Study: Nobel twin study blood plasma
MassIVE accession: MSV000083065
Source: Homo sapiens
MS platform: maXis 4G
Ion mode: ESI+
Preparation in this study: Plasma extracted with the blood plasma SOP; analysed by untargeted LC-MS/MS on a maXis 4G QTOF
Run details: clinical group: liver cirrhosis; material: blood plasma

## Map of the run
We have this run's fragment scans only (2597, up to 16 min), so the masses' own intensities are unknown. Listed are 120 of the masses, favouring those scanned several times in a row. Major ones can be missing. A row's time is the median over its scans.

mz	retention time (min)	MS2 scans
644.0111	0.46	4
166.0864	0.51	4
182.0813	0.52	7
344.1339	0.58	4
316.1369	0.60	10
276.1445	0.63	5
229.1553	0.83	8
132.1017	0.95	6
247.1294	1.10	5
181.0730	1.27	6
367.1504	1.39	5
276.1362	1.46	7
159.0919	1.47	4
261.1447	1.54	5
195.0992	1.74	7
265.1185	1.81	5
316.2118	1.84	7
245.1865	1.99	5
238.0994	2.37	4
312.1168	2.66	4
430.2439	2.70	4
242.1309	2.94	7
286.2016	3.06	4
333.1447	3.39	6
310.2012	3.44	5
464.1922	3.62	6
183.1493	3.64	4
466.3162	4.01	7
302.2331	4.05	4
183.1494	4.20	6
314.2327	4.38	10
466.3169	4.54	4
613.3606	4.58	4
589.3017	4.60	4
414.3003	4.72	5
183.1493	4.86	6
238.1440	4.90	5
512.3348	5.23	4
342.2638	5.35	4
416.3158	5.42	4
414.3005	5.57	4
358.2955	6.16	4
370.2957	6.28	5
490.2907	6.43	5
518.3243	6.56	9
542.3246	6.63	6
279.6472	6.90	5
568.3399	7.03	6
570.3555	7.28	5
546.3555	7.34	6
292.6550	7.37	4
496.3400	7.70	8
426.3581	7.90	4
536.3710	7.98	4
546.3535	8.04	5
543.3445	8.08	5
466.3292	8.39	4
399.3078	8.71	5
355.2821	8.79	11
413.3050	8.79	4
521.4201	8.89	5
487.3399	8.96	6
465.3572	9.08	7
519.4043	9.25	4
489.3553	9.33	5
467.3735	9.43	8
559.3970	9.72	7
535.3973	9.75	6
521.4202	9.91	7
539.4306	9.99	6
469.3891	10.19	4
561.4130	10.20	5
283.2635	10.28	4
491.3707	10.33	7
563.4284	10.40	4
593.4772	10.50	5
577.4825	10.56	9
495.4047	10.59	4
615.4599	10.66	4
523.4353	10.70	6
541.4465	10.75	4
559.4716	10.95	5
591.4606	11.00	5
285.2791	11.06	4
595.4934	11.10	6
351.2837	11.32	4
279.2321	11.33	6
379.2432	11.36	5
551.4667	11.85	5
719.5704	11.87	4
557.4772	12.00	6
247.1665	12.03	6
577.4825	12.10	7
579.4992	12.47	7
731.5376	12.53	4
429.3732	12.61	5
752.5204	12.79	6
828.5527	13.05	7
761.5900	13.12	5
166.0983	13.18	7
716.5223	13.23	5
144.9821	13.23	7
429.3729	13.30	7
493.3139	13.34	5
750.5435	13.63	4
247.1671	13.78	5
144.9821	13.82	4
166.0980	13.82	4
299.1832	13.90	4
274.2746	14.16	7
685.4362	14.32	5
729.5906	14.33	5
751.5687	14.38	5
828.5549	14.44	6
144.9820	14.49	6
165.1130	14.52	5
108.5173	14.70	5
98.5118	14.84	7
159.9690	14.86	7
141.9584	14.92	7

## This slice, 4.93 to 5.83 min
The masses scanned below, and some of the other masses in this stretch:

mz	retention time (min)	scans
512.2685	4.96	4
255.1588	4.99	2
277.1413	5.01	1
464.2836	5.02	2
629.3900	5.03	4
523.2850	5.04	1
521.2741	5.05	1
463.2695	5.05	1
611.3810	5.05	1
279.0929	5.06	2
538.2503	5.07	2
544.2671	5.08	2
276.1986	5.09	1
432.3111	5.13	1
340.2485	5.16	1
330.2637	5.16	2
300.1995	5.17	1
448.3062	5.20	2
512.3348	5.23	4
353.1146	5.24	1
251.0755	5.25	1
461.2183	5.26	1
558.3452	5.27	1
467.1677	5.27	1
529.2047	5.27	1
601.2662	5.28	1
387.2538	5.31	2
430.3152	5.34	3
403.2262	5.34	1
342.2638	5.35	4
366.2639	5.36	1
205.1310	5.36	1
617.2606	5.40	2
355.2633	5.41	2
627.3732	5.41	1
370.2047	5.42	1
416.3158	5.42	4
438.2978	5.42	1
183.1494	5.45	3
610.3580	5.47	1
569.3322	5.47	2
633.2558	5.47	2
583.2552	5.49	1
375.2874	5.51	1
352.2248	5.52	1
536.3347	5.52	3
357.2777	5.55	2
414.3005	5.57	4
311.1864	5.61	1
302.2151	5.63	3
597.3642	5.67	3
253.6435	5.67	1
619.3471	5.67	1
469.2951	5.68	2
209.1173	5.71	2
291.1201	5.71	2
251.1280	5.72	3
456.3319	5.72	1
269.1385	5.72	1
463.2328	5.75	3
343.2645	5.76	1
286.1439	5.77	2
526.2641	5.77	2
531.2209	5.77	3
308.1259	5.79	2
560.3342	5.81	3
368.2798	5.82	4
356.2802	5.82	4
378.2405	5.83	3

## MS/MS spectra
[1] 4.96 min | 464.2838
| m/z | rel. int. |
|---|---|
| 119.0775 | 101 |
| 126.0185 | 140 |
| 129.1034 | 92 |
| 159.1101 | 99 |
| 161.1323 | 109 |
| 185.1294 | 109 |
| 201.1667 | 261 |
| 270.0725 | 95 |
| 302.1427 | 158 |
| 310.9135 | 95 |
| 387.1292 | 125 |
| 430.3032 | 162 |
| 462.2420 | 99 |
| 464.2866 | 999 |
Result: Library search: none. Formula: undetermined. Fragments with one fitting formula: 161.1323 C12H17+, 126.0185 C5H4NO3+.

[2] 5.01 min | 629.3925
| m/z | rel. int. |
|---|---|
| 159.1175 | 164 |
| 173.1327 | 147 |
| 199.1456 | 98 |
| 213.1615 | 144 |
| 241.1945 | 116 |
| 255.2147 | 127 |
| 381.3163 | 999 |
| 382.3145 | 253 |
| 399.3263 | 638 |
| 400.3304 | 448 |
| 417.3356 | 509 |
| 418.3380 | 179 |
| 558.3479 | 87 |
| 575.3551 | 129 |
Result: Likely formula C33H56O11 ([M+H]+, ion C33H57O11+).

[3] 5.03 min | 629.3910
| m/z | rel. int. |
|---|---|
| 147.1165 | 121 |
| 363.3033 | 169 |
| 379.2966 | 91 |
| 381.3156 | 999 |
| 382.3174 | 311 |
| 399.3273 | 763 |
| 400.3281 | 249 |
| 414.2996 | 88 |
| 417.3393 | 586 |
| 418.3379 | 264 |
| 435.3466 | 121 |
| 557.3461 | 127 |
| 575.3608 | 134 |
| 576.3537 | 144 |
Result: Tentative composition C33H57O11+. A better scan would help confirm this.

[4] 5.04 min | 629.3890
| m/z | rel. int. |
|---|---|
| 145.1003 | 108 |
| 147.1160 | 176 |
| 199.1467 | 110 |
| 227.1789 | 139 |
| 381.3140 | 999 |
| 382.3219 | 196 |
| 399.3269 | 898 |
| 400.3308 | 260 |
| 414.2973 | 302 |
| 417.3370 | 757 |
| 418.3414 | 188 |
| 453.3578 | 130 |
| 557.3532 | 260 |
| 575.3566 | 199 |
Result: Likely formula C33H56O11 ([M+H]+, ion C33H57O11+).

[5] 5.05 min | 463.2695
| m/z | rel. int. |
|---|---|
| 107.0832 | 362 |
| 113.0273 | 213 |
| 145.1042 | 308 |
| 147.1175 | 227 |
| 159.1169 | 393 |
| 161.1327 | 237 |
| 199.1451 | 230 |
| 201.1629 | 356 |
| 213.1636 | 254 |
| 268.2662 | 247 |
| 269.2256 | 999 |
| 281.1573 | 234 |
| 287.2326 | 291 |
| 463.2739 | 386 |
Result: Tentative composition C26H39O7+.

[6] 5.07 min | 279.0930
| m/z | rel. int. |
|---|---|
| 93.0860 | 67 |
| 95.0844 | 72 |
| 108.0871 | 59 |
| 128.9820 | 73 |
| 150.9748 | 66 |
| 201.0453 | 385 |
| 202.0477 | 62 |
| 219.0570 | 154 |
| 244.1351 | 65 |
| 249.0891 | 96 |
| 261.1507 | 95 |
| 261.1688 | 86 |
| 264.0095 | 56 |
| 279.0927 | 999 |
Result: Tentatively Triphenylphosphine oxide, O=P(c1ccccc1)(c1ccccc1)c1ccccc1 (C18H15OP, [M+H]+).

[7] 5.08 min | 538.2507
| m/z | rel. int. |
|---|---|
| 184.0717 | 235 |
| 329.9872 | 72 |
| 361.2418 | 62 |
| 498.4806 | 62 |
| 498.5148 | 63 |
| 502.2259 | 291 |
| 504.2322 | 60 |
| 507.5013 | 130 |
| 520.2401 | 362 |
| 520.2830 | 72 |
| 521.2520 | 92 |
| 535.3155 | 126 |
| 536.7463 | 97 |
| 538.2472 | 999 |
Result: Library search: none. Formula: undetermined. Mass differences fit H2O to 520.2401.

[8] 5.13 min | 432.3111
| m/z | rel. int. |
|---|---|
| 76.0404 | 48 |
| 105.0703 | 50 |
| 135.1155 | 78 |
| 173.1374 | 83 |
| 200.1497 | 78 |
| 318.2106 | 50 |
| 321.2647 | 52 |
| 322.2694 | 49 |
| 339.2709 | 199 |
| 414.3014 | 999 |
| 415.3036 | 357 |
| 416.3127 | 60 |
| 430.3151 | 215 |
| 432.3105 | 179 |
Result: Ion formula C26H42NO4+; adduct and structure open.

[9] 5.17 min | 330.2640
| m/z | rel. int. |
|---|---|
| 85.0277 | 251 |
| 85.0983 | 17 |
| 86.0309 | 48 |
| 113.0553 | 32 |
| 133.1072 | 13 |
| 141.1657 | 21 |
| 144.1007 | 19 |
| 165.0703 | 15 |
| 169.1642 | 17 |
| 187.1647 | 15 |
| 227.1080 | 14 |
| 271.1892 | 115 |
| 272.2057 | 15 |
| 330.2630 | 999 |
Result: CAR 11:0, C18H35NO4, [M+H]+; acylcarnitine by its class-specific fragments. Branching and the place of the chain on the backbone are not determined.
Assigned peaks:
85.0277 C4H5O2+
144.1007 C7H14NO2+
271.1892 C15H27O4+ (loss of C3H9N)
330.2630 C18H36NO4+ (precursor)

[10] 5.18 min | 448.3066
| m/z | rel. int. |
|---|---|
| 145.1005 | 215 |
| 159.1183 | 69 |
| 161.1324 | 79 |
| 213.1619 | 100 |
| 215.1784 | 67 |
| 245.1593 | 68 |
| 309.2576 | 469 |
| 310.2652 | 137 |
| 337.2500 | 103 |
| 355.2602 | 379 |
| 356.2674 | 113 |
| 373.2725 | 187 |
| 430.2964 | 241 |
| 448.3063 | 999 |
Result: Likely formula C26H41NO5 ([M+H]+, ion C26H42NO5+). Likely class: Steroids and steroid derivatives.
Assigned peaks:
145.1005 C11H13+
161.1324 C12H17+
215.1784 C16H23+
309.2576 C23H33+
310.2652 C23H34+•
373.2725 C24H37O3+ (loss of C2H5NO2)
448.3063 C26H42NO5+ (precursor)
Ranked candidates for C26H41NO5 [M+H]+:
CC(CCC(=O)NCC(=O)O)C1CCC2C3CCC4CC(O)CCC4(C)C3CC(=O)C12C (in silico), p=15%
7-oxo-glycolithocholate, CC(CCC(=O)NCC(=O)O)C1CCC2C3C(=O)CC4CC(O)CCC4(C)C3CCC12C, p=3%
other, p=82%

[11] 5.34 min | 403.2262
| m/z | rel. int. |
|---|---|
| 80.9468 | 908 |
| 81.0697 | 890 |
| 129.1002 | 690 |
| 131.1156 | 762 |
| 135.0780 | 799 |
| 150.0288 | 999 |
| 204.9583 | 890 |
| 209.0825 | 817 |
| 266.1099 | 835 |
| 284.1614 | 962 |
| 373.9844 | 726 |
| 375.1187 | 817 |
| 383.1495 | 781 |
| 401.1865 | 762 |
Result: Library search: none. Formula: undetermined. Fragments with one fitting formula: 81.0697 C6H9+.

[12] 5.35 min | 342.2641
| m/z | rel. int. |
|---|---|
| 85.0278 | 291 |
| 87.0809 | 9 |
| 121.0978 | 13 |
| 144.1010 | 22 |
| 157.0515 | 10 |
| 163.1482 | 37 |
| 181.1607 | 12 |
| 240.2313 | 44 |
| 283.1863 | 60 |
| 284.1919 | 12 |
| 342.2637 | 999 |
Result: Ion formula C19H36NO4+; adduct and structure open. Likely class: Fatty Acyls.
Assigned peaks:
85.0278 C4H5O2+
144.1010 C7H14NO2+
163.1482 C12H19+
240.2313 C15H30NO+
342.2637 C19H36NO4+ (precursor)

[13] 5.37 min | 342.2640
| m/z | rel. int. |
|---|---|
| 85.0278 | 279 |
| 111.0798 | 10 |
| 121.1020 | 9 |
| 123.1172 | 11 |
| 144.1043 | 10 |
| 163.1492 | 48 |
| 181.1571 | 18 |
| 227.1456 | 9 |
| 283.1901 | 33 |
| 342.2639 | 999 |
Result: Ion formula C19H36NO4+; adduct and structure open. Likely class: Fatty Acyls.
Assigned peaks:
85.0278 C4H5O2+
283.1901 C16H27O4+ (loss of C3H9N)
342.2639 C19H36NO4+ (precursor)

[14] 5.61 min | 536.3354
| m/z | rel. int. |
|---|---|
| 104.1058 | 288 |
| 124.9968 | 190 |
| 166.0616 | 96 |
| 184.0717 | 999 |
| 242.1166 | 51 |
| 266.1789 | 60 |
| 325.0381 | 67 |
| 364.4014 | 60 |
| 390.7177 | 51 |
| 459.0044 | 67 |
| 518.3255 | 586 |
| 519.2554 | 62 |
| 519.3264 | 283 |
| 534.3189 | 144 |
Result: Ion formula C26H51NO8P+; adduct and structure open.

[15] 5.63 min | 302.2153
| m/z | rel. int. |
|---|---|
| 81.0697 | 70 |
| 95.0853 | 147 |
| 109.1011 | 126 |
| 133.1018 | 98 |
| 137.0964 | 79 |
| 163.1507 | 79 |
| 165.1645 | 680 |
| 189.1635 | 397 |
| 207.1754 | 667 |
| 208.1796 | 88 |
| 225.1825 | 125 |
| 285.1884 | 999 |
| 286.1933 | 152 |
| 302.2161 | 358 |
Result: Tentative composition C16H32NO2S+. A better scan would help confirm this.
Assigned peaks:
81.0697 C6H9+
95.0853 C7H11+
109.1011 C8H13+
133.1018 C10H13+
137.0964 C9H13O+
165.1645 C12H21+
189.1635 C14H21+
285.1884 C16H29O2S+ (loss of NH3)
302.2161 C16H32NO2S+ (precursor)

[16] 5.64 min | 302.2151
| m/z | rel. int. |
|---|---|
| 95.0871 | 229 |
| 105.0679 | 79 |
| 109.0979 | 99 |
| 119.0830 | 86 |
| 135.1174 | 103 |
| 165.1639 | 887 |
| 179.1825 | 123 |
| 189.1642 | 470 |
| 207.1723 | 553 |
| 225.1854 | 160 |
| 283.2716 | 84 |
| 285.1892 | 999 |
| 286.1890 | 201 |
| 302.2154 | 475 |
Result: Tentative composition C16H32NO2S+. A better scan would help confirm this.

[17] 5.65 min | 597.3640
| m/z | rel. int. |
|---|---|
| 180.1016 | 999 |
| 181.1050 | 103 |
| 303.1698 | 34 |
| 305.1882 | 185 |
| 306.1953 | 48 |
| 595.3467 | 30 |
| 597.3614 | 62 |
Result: Likely formula C33H48N4O6 ([M+H]+, ion C33H49N4O6+). Likely class: Tetrapyrroles and derivatives.
Assigned peaks:
180.1016 C10H14NO2+
305.1882 C20H23N3+•
306.1953 C20H24N3+
597.3614 C33H49N4O6+ (precursor)
Ranked candidates for C33H48N4O6 [M+H]+:
Stercobilinogen, CCC1C(=O)NC(Cc2[nH]c(Cc3[nH]c(CC4NC(=O)C(C)C4CC)c(C)c3CCC(=O)O)c(CCC(=O)O)c2C)C1C, p=62%
other, p=38%

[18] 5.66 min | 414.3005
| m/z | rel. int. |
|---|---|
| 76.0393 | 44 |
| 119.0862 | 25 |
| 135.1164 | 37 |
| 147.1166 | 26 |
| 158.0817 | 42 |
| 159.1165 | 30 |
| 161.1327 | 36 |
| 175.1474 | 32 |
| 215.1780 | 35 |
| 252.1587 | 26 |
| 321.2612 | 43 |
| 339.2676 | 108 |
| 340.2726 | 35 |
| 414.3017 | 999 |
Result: Ion formula C26H40NO3+; adduct and structure open. Likely class: Steroids and steroid derivatives.
Assigned peaks:
76.0393 C2H6NO2+
119.0862 C9H11+
135.1164 C10H15+
147.1166 C11H15+
158.0817 C7H12NO3+
159.1165 C12H15+
161.1327 C12H17+
175.1474 C13H19+
252.1587 C14H22NO3+
339.2676 C24H35O+ (loss of C2H5NO2)
414.3017 C26H40NO3+ (precursor)

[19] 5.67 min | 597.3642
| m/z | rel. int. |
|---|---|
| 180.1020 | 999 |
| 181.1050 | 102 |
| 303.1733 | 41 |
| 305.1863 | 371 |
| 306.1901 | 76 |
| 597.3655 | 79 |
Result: Tentatively Stercobilinogen, CCC1C(=O)NC(Cc2[nH]c(Cc3[nH]c(CC4NC(=O)C(C)C4CC)c(C)c3CCC(=O)O)c(CCC(=O)O)c2C)C1C (C33H48N4O6, [M+H]+). Likely class: Tetrapyrroles and derivatives.
Assigned peaks:
180.1020 C10H14NO2+
303.1733 C22H23O+
305.1863 C17H25N2O3+
597.3655 C33H49N4O6+ (precursor)
Ranked candidates for C33H48N4O6 [M+H]+:
Stercobilinogen, CCC1C(=O)NC(Cc2[nH]c(Cc3[nH]c(CC4NC(=O)C(C)C4CC)c(C)c3CCC(=O)O)c(CCC(=O)O)c2C)C1C, p=50%
other, p=50%

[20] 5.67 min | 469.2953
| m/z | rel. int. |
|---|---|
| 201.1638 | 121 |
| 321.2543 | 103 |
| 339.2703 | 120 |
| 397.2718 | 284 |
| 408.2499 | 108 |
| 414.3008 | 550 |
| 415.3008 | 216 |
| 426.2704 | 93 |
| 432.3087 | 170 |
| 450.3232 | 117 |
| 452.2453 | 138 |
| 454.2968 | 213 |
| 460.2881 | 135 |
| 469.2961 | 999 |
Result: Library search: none. Formula: undetermined.

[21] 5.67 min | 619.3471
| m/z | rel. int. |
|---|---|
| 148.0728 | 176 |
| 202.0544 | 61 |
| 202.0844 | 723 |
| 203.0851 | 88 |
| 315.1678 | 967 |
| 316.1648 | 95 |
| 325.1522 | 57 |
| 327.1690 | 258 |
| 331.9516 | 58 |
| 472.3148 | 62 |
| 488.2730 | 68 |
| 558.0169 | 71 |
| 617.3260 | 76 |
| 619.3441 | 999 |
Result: Comes out with scan 19, and together they fit one molecule, C33H48N4O6, as [M+H]+ there and [M+Na]+ here. Tentatively Stercobilinogen, CCC1C(=O)NC(Cc2[nH]c(Cc3[nH]c(CC4NC(=O)C(C)C4CC)c(C)c3CCC(=O)O)c(CCC(=O)O)c2C)C1C (C33H48N4O6, [M+Na]+). Likely class: Tetrapyrroles and derivatives.
Assigned peaks:
148.0728 C7H11NNaO+
315.1678 C16H24N2NaO3+
316.1648 C17H22N3O3+
325.1522 C17H22N2NaO3+
327.1690 C19H23N2O3+
488.2730 C24H39N3NaO6+
619.3441 C33H48N4NaO6+ (precursor)
Ranked candidates for C33H48N4O6 [M+Na]+:
Stercobilinogen, CCC1C(=O)NC(Cc2[nH]c(Cc3[nH]c(CC4NC(=O)C(C)C4CC)c(C)c3CCC(=O)O)c(CCC(=O)O)c2C)C1C, p=64%
other, p=36%

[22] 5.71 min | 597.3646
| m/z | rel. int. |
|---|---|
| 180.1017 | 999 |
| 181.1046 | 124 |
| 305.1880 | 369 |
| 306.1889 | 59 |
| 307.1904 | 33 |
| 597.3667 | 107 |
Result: Ion formula C33H49N4O6+; adduct and structure open. Likely class: Tetrapyrroles and derivatives.
Assigned peaks:
180.1017 C10H14NO2+
305.1880 C20H23N3+•
597.3667 C33H49N4O6+ (precursor)

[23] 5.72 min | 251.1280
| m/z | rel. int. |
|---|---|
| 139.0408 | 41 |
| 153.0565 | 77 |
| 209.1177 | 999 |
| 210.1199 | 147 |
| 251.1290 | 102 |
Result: Likely formula C14H18O4 ([M+H]+, ion C14H19O4+). A better scan would help confirm this.
Assigned peaks:
209.1177 C12H17O3+ (loss of C2H2O)
251.1290 C14H19O4+ (precursor)

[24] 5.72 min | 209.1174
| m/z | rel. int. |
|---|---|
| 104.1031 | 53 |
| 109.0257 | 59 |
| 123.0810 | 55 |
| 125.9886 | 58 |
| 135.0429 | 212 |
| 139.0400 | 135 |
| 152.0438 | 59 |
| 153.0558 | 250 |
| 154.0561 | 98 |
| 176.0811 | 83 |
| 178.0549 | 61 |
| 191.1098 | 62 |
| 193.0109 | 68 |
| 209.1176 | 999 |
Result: Ion formula C12H17O3+; adduct and structure open. A better scan would help confirm this.

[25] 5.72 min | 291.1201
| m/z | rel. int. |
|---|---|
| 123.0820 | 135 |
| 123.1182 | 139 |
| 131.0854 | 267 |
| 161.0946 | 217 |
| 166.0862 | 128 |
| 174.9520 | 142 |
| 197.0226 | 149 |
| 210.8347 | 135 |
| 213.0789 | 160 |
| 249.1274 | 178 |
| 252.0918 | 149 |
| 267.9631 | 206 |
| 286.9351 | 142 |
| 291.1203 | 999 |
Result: Ion formula C14H20NaO5+; adduct and structure open. Another ion of the same compound would help confirm this.

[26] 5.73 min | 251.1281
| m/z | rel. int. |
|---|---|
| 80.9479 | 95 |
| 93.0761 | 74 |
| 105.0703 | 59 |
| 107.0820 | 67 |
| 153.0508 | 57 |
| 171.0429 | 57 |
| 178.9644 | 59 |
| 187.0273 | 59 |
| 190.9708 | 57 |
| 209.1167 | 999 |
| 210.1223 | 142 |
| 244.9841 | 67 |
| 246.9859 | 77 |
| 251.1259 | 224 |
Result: Likely formula C14H18O4 ([M+H]+, ion C14H19O4+). A better scan would help confirm this.
Assigned peaks:
105.0703 C8H9+
171.0429 C11H7O2+
209.1167 C12H17O3+ (loss of C2H2O)
251.1259 C14H19O4+ (precursor)

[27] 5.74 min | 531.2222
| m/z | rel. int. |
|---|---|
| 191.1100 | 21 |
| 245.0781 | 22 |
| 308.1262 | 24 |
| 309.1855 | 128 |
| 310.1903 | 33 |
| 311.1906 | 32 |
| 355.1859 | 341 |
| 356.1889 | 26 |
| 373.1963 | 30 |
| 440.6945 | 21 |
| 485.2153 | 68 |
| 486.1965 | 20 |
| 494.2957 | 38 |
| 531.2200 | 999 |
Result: Tentative composition C26H36NaO10+. A better scan would help confirm this.

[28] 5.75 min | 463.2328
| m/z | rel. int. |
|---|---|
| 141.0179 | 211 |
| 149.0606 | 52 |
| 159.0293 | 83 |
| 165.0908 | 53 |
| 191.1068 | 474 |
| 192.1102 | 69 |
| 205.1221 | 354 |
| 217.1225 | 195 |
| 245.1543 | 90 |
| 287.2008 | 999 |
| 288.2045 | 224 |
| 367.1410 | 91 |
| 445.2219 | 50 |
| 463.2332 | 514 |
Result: Ion formula C25H35O8+; adduct and structure open.
Assigned peaks:
141.0179 C6H5O4+
159.0293 C6H7O5+
165.0908 C10H13O2+
191.1068 C12H15O2+
205.1221 C13H17O2+
217.1225 C14H17O2+
287.2008 C19H27O2+
445.2219 C25H33O7+ (loss of H2O)
463.2332 C25H35O8+ (precursor)

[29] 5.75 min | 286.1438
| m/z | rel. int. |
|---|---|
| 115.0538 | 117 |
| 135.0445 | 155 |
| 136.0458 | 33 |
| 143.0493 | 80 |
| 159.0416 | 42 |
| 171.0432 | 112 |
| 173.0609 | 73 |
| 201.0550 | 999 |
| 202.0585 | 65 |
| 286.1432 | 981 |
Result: Ion formula C17H20NO3+; adduct and structure open. Likely class: Benzodioxoles.
Assigned peaks:
115.0538 C9H7+
135.0445 C8H7O2+
143.0493 C10H7O+
171.0432 C11H7O2+
201.0550 C12H9O3+ (loss of C5H11N)
286.1432 C17H20NO3+ (precursor)

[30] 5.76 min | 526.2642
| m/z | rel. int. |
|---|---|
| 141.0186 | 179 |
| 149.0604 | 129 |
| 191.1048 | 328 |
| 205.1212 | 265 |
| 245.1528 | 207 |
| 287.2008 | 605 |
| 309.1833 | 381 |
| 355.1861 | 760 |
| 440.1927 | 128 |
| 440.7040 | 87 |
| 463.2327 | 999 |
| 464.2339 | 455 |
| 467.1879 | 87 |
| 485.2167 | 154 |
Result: Tentative composition C26H40NO10+. Another ion of the same compound would help confirm this.
Assigned peaks:
141.0186 C6H5O4+
149.0604 C9H9O2+
205.1212 C13H17O2+
245.1528 C16H21O2+
287.2008 C19H27O2+
463.2327 C25H35O8+ (loss of CH5NO2)

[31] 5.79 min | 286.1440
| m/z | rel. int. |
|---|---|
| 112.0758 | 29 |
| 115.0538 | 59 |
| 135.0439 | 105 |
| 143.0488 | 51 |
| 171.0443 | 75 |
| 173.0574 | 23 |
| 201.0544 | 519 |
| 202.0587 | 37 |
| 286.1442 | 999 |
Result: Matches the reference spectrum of Piperine. Formula C17H19NO3, ion [M+H]+, structure c1c(C=CC=CC(=O)N2CCCCC2)ccc2c1OCO2.
Assigned peaks:
112.0758 C6H10NO+ (*C(=O)N1CCCCC1)
115.0538 C9H7+
135.0439 C8H7O2+
143.0488 C10H7O+
171.0443 C11H7O2+
201.0544 C12H9O3+ (*C(=O)C=CC=Cc1ccc2c(c1)OCO2)
286.1442 C17H20NO3+ (precursor)

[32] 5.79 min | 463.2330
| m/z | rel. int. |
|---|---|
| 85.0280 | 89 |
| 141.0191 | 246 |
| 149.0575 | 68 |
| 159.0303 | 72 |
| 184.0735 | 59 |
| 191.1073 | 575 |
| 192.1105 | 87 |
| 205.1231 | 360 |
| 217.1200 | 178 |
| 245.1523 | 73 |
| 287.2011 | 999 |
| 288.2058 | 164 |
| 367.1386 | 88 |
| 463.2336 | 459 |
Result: Tentative composition C25H35O8+. A better scan would help confirm this.

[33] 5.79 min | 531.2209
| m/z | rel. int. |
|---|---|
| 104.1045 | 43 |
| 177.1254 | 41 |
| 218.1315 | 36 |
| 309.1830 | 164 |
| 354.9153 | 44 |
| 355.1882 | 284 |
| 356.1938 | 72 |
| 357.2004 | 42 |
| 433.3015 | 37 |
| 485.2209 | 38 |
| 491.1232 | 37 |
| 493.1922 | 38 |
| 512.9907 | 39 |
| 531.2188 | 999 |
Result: Tentative composition C26H36NaO10+.

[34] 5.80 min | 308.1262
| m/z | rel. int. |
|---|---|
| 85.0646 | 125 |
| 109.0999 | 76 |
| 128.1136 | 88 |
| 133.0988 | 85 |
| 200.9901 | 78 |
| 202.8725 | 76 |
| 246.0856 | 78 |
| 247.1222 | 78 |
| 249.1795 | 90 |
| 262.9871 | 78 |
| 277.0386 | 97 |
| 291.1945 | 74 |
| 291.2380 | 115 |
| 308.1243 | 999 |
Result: Elutes with scan 31, and together they fit one molecule, C17H19NO3, as [M+H]+ there and [M+Na]+ here. So this ion is probably C17H19NNaO3+.

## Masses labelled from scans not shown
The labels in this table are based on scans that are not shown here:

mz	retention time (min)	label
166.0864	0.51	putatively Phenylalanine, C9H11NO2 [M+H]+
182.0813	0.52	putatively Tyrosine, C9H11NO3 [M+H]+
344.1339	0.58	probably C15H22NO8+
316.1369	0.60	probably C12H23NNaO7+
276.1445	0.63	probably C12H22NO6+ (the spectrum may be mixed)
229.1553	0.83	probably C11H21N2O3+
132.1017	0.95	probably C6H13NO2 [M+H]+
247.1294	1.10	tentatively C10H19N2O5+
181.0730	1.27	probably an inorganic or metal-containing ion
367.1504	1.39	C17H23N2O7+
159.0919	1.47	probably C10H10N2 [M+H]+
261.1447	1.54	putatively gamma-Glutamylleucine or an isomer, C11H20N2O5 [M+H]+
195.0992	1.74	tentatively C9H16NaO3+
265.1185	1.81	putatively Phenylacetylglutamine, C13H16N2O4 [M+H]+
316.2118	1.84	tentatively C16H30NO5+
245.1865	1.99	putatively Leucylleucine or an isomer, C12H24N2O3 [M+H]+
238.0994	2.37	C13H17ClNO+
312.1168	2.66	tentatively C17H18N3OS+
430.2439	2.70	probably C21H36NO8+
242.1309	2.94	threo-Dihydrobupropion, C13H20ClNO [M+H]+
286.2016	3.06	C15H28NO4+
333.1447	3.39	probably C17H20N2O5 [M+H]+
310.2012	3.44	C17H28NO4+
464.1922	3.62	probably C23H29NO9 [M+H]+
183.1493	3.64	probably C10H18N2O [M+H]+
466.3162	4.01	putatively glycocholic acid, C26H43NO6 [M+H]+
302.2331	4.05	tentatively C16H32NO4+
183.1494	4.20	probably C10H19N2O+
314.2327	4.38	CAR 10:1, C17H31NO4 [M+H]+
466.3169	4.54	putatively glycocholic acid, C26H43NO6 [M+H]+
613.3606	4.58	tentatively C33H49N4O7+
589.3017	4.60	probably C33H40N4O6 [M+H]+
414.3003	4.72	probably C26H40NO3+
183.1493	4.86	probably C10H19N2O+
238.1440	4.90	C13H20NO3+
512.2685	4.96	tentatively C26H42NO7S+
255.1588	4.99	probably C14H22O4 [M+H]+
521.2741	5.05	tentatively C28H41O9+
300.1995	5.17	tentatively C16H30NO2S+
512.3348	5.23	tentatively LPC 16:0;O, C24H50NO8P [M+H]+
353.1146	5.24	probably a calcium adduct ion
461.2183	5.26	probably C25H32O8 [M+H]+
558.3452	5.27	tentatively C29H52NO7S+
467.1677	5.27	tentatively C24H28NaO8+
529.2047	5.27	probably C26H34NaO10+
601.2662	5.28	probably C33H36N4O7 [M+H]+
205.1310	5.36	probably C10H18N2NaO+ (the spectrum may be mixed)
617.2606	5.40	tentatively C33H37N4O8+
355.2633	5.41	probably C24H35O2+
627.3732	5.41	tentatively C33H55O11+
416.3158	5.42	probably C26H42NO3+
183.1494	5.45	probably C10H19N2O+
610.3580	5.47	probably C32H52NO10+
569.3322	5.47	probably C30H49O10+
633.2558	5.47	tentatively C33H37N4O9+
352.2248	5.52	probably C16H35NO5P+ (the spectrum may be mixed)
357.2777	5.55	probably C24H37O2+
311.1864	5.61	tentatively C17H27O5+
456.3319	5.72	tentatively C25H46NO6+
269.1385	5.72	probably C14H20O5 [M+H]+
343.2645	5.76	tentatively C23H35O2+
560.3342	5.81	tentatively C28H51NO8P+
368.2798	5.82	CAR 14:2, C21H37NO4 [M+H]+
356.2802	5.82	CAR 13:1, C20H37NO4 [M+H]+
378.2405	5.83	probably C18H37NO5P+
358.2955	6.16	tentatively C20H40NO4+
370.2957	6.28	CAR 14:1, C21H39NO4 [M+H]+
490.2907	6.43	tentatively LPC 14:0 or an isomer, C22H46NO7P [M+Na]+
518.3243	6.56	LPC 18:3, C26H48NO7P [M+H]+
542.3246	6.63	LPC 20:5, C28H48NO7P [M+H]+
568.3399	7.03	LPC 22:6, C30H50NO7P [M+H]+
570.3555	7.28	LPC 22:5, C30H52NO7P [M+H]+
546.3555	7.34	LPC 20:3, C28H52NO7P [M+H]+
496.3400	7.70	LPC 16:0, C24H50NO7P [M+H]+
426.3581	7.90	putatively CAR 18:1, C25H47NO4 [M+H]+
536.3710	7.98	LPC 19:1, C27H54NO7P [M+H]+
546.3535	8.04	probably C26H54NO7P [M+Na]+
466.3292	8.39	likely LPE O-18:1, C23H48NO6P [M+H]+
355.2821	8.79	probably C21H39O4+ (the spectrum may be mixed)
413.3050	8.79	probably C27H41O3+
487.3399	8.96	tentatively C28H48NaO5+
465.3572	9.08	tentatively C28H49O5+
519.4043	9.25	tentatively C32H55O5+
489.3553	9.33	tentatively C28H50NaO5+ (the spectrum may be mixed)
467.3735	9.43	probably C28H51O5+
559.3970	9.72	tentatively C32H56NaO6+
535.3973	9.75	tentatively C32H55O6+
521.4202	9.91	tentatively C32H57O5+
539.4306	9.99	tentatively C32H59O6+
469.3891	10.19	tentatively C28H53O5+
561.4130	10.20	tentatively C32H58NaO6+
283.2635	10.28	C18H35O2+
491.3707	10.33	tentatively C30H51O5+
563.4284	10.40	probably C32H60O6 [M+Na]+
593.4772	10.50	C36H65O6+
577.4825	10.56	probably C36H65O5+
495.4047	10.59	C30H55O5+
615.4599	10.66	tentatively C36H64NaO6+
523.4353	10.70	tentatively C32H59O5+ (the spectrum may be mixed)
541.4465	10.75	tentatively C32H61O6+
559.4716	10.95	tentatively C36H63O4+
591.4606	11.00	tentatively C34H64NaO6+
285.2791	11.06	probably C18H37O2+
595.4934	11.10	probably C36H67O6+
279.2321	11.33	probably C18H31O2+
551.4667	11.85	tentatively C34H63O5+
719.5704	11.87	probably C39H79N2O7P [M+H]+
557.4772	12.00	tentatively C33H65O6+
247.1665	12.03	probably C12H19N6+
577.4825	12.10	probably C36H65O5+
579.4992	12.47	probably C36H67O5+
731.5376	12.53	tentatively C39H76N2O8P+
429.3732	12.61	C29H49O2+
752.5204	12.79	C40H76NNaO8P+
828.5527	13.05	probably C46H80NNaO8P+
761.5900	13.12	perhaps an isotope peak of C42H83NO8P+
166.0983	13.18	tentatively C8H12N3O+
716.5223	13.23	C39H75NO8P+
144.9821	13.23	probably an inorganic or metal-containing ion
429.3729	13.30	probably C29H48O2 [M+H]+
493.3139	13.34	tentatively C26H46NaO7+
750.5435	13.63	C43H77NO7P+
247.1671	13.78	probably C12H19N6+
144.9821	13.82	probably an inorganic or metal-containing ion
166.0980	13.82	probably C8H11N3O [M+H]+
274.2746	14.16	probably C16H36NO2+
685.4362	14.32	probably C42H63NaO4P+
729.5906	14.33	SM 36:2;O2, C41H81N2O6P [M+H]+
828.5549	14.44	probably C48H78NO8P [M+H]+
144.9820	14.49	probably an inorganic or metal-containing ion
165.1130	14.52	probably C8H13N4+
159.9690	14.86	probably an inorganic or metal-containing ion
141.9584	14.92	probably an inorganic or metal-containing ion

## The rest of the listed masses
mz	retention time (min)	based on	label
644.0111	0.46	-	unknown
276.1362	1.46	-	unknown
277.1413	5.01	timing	probably [M+Na]+ of the molecule that gives 255.1588 (C14H22O4)
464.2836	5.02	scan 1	unknown
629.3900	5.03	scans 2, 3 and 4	probably C33H56O11 [M+H]+
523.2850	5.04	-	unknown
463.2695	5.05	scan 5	tentatively C26H39O7+
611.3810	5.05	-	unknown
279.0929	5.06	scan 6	tentatively Triphenylphosphine oxide, C18H15OP [M+H]+, usually a lab contaminant
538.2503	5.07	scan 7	unknown
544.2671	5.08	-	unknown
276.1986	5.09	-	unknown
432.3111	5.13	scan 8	probably C26H42NO4+
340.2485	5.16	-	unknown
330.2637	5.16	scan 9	CAR 11:0, C18H35NO4 [M+H]+
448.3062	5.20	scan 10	probably C26H41NO5 [M+H]+
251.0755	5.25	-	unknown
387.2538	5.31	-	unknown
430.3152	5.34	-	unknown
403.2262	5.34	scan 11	unknown
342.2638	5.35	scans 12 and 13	C19H36NO4+
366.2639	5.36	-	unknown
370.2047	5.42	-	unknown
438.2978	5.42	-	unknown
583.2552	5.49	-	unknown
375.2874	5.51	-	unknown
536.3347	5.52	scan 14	probably C26H51NO8P+
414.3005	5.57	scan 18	C26H40NO3+
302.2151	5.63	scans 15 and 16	tentatively C16H32NO2S+
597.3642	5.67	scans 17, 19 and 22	tentatively Stercobilinogen, C33H48N4O6 [M+H]+
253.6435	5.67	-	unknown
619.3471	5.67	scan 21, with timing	probably [M+Na]+ of the molecule that gives 597.3642 (tentatively Stercobilinogen)
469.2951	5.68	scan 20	unknown
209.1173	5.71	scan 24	probably C12H17O3+
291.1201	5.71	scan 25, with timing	probably [M+Na]+ of the molecule that gives 269.1385 (C14H20O5)
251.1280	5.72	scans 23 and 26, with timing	probably [M+H-H2O]+ of the molecule that gives 269.1385 (C14H20O5)
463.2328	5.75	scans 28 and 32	C25H35O8+
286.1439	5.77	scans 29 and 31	putatively Piperine, C17H19NO3 [M+H]+
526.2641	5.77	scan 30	tentatively C26H40NO10+
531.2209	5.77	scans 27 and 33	tentatively C26H36NaO10+
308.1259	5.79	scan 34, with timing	probably [M+Na]+ of the molecule that gives 286.1439 (putatively Piperine)
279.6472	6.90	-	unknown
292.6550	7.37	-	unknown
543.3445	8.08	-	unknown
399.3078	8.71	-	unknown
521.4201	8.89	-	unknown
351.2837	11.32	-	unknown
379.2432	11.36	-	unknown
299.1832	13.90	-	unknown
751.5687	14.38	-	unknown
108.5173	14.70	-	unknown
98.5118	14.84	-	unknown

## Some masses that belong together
- At 4.99 min, 2 masses probably come from one molecule, C14H22O4: 255.1588 [M+H]+ and 277.1413 [M+Na]+.
- At 5.67 min, 2 masses probably come from one molecule, tentatively Stercobilinogen (C33H48N4O6): 597.3642 [M+H]+ and 619.3471 [M+Na]+.
- At 5.72 min, 3 masses probably come from one molecule, C14H20O5: 269.1385 [M+H]+, 291.1201 [M+Na]+ and 251.1280 [M+H-H2O]+.
- At 5.77 min, 2 masses probably come from one molecule, putatively Piperine (C17H19NO3): 286.1439 [M+H]+ and 308.1259 [M+Na]+.